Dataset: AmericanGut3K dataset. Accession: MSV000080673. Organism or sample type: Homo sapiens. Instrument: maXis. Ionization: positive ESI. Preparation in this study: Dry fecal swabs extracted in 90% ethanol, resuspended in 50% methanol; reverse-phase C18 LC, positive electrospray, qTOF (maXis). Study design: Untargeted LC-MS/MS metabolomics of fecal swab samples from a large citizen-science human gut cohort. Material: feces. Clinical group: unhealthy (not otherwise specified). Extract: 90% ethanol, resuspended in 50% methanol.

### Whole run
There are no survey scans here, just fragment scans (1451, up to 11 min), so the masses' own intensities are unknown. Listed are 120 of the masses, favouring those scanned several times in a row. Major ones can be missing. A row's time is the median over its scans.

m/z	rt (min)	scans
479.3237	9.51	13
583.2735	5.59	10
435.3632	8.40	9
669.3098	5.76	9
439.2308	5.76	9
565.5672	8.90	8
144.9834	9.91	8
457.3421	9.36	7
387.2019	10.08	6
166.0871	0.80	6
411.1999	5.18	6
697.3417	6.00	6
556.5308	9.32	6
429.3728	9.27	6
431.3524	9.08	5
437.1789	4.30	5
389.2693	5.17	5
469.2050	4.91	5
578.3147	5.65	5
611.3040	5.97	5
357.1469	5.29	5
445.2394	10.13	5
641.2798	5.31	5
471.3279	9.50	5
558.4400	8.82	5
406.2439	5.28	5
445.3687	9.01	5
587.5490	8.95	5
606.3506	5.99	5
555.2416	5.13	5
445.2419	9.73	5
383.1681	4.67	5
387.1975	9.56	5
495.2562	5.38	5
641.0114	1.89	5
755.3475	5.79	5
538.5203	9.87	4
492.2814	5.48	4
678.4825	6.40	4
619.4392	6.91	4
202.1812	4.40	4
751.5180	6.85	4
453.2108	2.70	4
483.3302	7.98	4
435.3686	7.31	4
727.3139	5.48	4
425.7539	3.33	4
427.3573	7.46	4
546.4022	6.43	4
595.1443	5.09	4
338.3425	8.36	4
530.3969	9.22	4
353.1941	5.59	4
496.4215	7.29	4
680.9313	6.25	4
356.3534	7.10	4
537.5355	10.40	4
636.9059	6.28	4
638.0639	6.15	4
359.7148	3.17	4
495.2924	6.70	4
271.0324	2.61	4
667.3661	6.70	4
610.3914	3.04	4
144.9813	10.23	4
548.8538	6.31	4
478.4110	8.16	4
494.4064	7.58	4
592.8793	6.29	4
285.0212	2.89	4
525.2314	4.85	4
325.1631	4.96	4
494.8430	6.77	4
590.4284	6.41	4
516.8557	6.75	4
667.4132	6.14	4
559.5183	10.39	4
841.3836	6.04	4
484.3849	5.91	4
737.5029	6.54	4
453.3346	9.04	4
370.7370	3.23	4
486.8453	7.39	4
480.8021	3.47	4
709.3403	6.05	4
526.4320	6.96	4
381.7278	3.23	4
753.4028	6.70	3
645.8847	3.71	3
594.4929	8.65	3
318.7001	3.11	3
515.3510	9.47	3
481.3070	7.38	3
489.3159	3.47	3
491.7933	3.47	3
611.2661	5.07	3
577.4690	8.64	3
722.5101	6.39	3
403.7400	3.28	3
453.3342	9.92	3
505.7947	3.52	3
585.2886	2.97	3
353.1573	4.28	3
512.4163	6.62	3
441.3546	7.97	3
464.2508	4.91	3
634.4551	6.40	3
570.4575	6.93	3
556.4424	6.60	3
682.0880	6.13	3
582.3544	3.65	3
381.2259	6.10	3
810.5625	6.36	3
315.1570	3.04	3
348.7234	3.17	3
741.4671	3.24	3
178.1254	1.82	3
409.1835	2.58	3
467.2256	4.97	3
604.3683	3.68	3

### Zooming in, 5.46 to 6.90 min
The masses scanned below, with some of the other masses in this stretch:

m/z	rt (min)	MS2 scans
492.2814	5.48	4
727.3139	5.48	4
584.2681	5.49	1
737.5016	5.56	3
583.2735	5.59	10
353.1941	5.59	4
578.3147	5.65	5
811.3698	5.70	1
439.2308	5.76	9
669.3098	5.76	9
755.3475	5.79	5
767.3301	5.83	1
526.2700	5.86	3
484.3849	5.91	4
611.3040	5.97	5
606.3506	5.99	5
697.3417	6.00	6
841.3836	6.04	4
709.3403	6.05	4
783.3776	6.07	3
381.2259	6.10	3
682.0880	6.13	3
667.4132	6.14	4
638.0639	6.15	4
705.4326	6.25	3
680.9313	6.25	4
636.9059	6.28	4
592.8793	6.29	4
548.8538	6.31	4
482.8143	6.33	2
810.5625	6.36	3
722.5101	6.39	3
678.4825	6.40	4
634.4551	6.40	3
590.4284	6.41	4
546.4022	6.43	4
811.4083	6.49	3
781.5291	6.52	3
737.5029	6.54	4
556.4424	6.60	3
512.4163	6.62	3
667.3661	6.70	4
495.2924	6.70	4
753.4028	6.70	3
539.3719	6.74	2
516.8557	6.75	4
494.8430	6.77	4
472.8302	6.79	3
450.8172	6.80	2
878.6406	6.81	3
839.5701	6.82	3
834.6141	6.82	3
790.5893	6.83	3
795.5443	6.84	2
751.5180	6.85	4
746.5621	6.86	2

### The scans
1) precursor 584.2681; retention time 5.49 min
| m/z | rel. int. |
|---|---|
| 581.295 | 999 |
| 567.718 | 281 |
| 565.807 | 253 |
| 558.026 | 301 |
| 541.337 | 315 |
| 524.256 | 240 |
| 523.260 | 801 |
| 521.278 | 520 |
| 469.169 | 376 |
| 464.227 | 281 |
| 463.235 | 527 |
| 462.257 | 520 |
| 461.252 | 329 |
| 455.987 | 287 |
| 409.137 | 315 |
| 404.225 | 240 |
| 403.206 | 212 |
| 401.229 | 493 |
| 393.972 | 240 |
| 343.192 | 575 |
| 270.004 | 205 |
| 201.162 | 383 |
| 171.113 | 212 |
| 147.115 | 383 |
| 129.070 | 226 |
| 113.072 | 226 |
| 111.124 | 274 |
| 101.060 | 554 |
Low-mass fragments fit 129.070 C10H9+, 113.072 C5H9N2O+, 101.060 C5H9O2+. No formula scored well. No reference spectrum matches.

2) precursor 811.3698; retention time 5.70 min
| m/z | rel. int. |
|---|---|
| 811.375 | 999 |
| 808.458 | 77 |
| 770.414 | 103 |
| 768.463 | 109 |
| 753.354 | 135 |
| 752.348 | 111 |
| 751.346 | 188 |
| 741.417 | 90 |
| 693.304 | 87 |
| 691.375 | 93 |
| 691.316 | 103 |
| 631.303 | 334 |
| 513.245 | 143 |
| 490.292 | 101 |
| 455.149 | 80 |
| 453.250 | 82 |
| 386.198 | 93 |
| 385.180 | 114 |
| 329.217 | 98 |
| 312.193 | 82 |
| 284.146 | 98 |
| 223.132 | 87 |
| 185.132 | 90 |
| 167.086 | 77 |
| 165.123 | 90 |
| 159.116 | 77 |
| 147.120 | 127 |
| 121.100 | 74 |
Losses from the precursor: C2H4O2 to 751.346, C6H12O6 to 631.303. Low-mass fragments fit 165.123 C6H17N2O3+, 159.116 C12H15+, 121.100 C9H13+. No formula scored well. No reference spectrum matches.

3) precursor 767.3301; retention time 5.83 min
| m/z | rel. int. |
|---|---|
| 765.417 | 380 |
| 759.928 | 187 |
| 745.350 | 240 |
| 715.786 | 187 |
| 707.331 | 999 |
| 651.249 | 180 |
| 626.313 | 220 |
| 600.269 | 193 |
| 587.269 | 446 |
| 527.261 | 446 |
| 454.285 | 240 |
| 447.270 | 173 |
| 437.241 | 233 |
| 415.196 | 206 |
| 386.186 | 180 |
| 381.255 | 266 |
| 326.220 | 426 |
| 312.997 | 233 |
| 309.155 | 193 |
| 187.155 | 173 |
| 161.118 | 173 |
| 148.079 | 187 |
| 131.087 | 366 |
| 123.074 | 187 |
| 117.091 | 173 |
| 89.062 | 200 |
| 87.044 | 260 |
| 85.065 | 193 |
Losses from the precursor: C2H8NO4P to 626.313, C6H12O6 to 587.269. Low-mass fragments fit 161.118 C8H17O3+, 87.044 C4H7O2+. No formula scored well. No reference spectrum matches.

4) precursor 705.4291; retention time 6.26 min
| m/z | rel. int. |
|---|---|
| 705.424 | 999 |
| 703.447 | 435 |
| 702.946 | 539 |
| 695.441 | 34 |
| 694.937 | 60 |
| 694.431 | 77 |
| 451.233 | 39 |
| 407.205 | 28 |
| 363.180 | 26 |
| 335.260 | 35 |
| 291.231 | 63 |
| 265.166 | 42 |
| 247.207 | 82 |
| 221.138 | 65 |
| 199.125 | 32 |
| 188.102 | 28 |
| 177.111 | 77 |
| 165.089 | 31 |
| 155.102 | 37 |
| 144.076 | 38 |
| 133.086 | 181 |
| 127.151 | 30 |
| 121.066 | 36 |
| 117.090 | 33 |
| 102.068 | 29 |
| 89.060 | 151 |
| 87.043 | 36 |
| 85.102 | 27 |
Low-mass fragments fit 144.076 C5H10N3O2+, 89.060 C4H9O2+, 87.043 C4H7O2+. Commonly read as 89.060 (polyethylene glycol unit), though other structures fit. No formula scored well. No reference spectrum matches.

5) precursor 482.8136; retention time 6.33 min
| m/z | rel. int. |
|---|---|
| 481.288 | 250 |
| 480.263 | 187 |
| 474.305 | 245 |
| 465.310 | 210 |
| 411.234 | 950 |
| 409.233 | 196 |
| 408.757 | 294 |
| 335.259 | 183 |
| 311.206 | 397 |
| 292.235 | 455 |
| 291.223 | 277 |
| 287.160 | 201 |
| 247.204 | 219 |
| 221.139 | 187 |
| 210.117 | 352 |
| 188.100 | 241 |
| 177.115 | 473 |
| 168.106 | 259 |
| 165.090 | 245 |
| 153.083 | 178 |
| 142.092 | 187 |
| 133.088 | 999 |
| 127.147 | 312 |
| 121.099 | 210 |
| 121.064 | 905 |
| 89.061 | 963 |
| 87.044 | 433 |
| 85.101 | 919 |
Low-mass fragments fit 87.044 C4H7O2+, 85.101 C6H13+. No formula scored well. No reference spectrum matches.

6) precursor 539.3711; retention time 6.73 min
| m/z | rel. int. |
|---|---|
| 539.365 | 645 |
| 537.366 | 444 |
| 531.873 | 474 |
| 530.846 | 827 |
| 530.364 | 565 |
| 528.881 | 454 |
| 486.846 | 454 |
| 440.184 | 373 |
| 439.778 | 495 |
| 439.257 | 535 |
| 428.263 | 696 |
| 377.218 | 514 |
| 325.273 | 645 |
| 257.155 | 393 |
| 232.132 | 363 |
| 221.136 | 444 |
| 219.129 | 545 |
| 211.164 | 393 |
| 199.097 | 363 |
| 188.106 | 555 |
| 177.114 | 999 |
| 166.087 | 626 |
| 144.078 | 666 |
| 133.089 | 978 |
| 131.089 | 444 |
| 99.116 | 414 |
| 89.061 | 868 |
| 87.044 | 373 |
Ion formula probably C27H53O10+. What was isolated is the M+2 isotope of that ion.

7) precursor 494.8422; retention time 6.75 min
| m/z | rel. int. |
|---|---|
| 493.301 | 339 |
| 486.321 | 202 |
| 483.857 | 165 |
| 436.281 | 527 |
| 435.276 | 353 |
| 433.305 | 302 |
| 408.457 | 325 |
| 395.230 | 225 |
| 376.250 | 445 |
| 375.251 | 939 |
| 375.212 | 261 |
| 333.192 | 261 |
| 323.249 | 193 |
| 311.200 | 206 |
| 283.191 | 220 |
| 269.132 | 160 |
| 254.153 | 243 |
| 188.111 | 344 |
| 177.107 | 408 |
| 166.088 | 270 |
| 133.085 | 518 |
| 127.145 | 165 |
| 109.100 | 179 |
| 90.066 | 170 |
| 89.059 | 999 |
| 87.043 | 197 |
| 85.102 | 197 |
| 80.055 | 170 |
Low-mass fragments fit 109.100 C8H13+, 89.059 C4H9O2+. Commonly read as 89.059 (polyethylene glycol unit), though other structures fit. No formula scored well. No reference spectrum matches.

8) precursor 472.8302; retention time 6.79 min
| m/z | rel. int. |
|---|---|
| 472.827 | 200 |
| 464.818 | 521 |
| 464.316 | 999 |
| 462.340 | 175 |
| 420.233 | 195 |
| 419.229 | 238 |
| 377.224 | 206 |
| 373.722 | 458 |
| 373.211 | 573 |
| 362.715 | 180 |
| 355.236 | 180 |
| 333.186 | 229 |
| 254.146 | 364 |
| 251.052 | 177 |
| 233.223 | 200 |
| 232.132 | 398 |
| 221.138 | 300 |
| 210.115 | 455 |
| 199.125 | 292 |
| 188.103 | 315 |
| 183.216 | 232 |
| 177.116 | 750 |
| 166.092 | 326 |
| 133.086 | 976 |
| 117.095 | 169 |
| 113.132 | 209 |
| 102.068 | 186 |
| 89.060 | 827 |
Low-mass fragments fit 113.132 C8H17+, 89.060 C4H9O2+. Commonly read as 89.060 (polyethylene glycol unit), though other structures fit. No formula scored well. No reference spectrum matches.

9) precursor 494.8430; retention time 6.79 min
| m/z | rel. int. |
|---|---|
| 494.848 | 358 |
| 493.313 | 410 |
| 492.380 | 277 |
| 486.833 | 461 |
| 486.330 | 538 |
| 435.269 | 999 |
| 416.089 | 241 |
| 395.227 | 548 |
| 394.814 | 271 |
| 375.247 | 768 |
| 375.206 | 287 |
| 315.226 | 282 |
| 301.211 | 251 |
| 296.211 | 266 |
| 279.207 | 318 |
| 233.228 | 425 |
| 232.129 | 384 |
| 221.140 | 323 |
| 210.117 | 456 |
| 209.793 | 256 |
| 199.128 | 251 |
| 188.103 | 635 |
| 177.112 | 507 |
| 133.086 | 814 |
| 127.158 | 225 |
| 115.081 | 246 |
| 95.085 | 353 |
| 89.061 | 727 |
Low-mass fragments fit 95.085 C7H11+. No formula scored well. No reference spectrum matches.

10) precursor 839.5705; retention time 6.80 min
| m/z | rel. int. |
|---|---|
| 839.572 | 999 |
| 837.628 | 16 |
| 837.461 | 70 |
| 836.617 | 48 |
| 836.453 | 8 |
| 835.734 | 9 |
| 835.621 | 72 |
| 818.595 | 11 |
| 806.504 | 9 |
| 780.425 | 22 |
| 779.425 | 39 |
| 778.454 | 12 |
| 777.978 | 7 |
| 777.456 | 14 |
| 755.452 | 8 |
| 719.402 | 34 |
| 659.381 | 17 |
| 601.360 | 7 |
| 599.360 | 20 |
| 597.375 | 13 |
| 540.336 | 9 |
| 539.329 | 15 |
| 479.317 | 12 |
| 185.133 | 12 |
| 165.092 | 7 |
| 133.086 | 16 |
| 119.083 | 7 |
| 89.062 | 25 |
Ion formula probably C41H84NaO15+. This ion alone may not settle the call.

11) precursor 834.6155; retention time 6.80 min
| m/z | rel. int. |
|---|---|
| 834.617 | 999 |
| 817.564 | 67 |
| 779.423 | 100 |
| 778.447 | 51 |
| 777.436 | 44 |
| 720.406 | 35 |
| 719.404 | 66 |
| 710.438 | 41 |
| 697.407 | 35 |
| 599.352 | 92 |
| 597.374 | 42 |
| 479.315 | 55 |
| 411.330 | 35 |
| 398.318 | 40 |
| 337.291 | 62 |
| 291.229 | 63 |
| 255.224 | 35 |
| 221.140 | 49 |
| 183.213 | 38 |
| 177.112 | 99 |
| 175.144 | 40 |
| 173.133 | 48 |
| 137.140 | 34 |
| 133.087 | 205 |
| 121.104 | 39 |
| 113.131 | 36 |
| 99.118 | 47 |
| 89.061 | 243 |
Ion formula probably C41H88NO15+. A better scan would help confirm this.

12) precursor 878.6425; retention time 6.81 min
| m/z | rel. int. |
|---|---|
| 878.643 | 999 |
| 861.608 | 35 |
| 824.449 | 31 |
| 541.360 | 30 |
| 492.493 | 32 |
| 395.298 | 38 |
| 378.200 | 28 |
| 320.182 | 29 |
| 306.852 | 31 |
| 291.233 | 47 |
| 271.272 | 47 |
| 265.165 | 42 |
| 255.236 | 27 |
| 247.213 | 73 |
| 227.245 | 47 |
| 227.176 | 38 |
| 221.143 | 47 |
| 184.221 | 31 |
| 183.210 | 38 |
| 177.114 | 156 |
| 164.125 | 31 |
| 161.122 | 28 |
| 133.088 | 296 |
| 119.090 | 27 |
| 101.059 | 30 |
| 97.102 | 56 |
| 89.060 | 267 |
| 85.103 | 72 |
Ion formula probably C43H92NO16+. (p = 0.75)

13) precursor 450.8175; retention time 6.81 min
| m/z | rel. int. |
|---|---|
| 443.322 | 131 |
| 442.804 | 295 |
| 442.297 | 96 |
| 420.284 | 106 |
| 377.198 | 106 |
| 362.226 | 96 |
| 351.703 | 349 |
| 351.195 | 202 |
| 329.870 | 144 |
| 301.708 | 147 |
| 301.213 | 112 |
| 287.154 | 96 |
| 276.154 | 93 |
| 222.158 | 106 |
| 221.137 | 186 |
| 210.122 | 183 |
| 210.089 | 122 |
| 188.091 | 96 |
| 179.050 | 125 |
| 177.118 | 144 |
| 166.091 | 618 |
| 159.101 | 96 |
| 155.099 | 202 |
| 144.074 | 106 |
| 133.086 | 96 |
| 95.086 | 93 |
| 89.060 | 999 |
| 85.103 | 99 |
Ion formula probably C13H10Br3O3+. Much of the strong signal is not assigned to this ion.

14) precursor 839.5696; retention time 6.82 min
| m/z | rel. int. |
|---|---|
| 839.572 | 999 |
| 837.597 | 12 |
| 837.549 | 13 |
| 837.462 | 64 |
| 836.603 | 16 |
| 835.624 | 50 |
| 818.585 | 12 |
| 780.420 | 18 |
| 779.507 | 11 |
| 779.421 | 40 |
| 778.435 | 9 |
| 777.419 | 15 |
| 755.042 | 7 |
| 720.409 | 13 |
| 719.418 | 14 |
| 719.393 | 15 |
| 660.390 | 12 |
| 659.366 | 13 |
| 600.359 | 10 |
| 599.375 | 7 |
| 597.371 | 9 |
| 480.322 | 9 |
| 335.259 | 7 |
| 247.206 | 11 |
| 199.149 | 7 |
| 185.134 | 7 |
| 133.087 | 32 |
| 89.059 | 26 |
Ion formula probably C41H84NaO15+. This ion alone may not settle the call.

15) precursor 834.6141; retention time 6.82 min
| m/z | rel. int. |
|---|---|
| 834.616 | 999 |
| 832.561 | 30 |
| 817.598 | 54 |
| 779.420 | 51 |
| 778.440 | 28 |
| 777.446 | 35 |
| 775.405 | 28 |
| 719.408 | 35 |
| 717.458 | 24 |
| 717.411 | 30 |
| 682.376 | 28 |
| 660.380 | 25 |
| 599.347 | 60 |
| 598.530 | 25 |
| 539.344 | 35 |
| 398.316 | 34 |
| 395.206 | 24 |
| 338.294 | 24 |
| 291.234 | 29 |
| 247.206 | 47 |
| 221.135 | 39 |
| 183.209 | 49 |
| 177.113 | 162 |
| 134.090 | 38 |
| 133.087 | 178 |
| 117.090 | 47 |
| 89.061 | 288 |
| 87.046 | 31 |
Ion formula probably C41H88NO15+. A better scan would help confirm this.

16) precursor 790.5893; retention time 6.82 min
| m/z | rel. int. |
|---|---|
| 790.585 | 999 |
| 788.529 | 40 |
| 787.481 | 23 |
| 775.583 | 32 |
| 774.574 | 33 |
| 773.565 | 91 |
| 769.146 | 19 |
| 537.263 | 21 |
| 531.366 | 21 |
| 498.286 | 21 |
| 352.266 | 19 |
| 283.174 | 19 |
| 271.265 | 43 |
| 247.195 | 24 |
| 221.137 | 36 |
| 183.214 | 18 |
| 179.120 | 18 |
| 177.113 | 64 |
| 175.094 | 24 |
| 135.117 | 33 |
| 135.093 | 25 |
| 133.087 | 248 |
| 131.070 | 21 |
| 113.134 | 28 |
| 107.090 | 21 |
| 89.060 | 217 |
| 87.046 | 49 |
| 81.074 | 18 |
Losses from the precursor: NH3 to 773.565. Peaks explained: 773.565 C39H81O14+, 221.137 C10H21O5+, 89.060 C4H9O2+. Ion formula probably C39H84NO14+. (p = 0.58)

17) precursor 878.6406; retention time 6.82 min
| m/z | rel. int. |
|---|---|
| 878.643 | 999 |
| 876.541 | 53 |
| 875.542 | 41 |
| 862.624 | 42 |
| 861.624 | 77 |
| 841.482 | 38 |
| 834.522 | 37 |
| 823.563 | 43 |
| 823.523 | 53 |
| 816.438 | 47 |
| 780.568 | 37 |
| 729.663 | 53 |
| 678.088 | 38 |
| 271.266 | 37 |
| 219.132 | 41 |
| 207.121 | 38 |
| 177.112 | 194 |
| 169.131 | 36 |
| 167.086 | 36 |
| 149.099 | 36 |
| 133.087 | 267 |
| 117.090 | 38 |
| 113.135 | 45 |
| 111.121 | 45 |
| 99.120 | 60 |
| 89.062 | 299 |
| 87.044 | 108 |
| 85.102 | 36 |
Fragments: 117.090 C6H13O2+, 87.044 C4H7O2+. Ion formula probably C43H92NO16+.

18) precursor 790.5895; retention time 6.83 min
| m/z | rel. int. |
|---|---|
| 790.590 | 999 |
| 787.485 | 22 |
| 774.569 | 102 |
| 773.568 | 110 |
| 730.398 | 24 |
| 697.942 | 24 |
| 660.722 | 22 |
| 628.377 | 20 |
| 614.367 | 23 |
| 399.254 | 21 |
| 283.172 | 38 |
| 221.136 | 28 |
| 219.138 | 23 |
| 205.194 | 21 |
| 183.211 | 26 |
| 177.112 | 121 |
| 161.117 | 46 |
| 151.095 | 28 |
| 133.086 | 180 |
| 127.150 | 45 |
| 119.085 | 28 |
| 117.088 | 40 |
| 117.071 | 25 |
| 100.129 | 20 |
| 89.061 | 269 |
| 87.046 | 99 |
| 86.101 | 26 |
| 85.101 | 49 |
Composition C39H84NO14+; not identified further. A better scan would help confirm this.

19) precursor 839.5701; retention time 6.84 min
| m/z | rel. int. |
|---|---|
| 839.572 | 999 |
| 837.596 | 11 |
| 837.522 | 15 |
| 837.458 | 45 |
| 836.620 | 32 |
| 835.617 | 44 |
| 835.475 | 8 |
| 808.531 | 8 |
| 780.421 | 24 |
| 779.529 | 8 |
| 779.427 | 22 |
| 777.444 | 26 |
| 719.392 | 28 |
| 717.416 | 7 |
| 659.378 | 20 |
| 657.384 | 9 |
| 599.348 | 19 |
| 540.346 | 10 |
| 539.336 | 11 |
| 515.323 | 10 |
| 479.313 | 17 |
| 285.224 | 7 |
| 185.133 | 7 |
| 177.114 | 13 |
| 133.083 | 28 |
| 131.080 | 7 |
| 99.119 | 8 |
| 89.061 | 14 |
Ion formula probably C41H84NaO15+. This ion alone may not settle the call.

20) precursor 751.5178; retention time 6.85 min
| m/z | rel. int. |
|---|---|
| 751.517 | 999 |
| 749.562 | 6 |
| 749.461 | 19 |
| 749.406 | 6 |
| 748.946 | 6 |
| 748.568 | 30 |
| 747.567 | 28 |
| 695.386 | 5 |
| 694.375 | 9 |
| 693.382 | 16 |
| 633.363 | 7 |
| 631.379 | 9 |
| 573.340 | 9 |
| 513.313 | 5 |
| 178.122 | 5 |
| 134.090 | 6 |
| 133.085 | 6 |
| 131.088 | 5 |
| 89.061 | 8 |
Ion formula probably C37H76NaO13+. This ion alone may not settle the call.

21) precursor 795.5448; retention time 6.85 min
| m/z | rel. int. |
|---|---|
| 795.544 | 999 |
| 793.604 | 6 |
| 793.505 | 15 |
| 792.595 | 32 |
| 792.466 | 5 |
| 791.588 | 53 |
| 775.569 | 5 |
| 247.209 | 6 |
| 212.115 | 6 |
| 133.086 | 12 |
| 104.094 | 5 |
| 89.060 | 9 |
Ion formula probably C39H80NaO14+. This ion alone may not settle the call.

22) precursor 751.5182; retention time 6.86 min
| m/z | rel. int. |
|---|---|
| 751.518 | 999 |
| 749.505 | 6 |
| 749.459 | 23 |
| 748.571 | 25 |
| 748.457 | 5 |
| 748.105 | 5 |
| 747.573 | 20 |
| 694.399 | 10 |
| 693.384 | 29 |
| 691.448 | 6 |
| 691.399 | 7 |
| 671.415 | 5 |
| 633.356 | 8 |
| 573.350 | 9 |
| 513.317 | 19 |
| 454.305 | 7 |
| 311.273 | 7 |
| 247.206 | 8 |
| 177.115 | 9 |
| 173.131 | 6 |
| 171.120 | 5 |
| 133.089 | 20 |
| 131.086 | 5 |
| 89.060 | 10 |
Ion formula probably C37H76NaO13+. This ion alone may not settle the call.

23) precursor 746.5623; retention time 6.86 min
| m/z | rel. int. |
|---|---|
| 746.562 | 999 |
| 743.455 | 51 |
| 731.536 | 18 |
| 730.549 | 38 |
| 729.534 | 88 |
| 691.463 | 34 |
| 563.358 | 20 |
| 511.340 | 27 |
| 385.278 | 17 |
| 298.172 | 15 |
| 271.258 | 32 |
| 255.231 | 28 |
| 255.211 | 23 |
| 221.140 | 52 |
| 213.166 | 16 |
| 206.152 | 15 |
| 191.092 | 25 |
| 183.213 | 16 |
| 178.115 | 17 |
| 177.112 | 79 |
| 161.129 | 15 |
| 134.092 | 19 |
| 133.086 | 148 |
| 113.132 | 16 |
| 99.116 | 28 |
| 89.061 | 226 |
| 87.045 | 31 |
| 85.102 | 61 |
Losses from the precursor: NH3 to 729.534. Peaks explained: 729.534 C37H77O13+, 89.061 C4H9O2+, 87.045 C4H7O2+, 85.102 C6H13+. Ion formula probably C37H80NO13+. (p = 0.75)

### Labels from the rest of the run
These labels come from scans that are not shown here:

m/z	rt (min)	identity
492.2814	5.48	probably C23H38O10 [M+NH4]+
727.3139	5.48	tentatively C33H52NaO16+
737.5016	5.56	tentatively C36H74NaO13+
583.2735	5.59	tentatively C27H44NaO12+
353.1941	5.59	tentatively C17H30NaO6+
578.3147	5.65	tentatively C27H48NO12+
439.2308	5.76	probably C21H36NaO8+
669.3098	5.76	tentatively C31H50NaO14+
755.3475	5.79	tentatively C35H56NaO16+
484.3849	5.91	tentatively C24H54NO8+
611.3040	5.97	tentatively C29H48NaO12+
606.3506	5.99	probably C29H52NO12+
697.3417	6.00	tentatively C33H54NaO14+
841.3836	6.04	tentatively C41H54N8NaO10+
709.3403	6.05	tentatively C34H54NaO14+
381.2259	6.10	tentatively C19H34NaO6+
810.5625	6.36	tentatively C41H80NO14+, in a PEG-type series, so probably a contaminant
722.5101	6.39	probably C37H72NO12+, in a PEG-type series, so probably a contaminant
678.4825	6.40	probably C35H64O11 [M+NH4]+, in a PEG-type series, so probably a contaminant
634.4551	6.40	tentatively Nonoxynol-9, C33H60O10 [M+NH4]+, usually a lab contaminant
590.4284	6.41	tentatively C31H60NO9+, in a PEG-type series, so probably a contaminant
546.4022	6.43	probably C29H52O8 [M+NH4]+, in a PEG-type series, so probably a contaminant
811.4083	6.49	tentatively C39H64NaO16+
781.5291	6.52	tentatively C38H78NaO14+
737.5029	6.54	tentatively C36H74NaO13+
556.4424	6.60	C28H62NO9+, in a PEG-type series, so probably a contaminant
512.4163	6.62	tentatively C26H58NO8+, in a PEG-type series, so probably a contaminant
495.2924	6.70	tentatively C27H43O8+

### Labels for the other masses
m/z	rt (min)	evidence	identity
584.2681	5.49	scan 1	unknown
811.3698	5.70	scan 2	unknown
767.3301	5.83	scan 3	unknown
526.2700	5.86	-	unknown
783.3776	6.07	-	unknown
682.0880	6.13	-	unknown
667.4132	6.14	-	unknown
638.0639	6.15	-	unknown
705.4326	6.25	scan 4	unknown
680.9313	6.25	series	probably a PEG-type polymer or detergent, one of a series with steps of C2H4O
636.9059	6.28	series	probably a PEG-type polymer or detergent, one of a series with steps of C2H4O
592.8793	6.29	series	probably a PEG-type polymer or detergent, one of a series with steps of C2H4O
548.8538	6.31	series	probably a PEG-type polymer or detergent, one of a series with steps of C2H4O
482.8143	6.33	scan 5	unknown
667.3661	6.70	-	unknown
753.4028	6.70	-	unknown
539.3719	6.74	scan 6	perhaps an isotope peak of C27H53O10+
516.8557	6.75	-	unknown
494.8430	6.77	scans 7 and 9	unknown
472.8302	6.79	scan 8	unknown
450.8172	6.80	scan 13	tentatively C13H10Br3O3+ (the spectrum may be mixed)
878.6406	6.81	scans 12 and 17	tentatively C43H92NO16+, in a PEG-type series, so probably a contaminant
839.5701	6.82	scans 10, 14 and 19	tentatively C41H84NaO15+
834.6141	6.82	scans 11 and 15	tentatively C41H88NO15+, in a PEG-type series, so probably a contaminant
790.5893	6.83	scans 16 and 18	tentatively C39H84NO14+, in a PEG-type series, so probably a contaminant
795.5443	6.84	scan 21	tentatively C39H80NaO14+
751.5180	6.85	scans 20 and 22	tentatively C37H76NaO13+
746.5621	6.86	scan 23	tentatively C37H80NO13+, in a PEG-type series, so probably a contaminant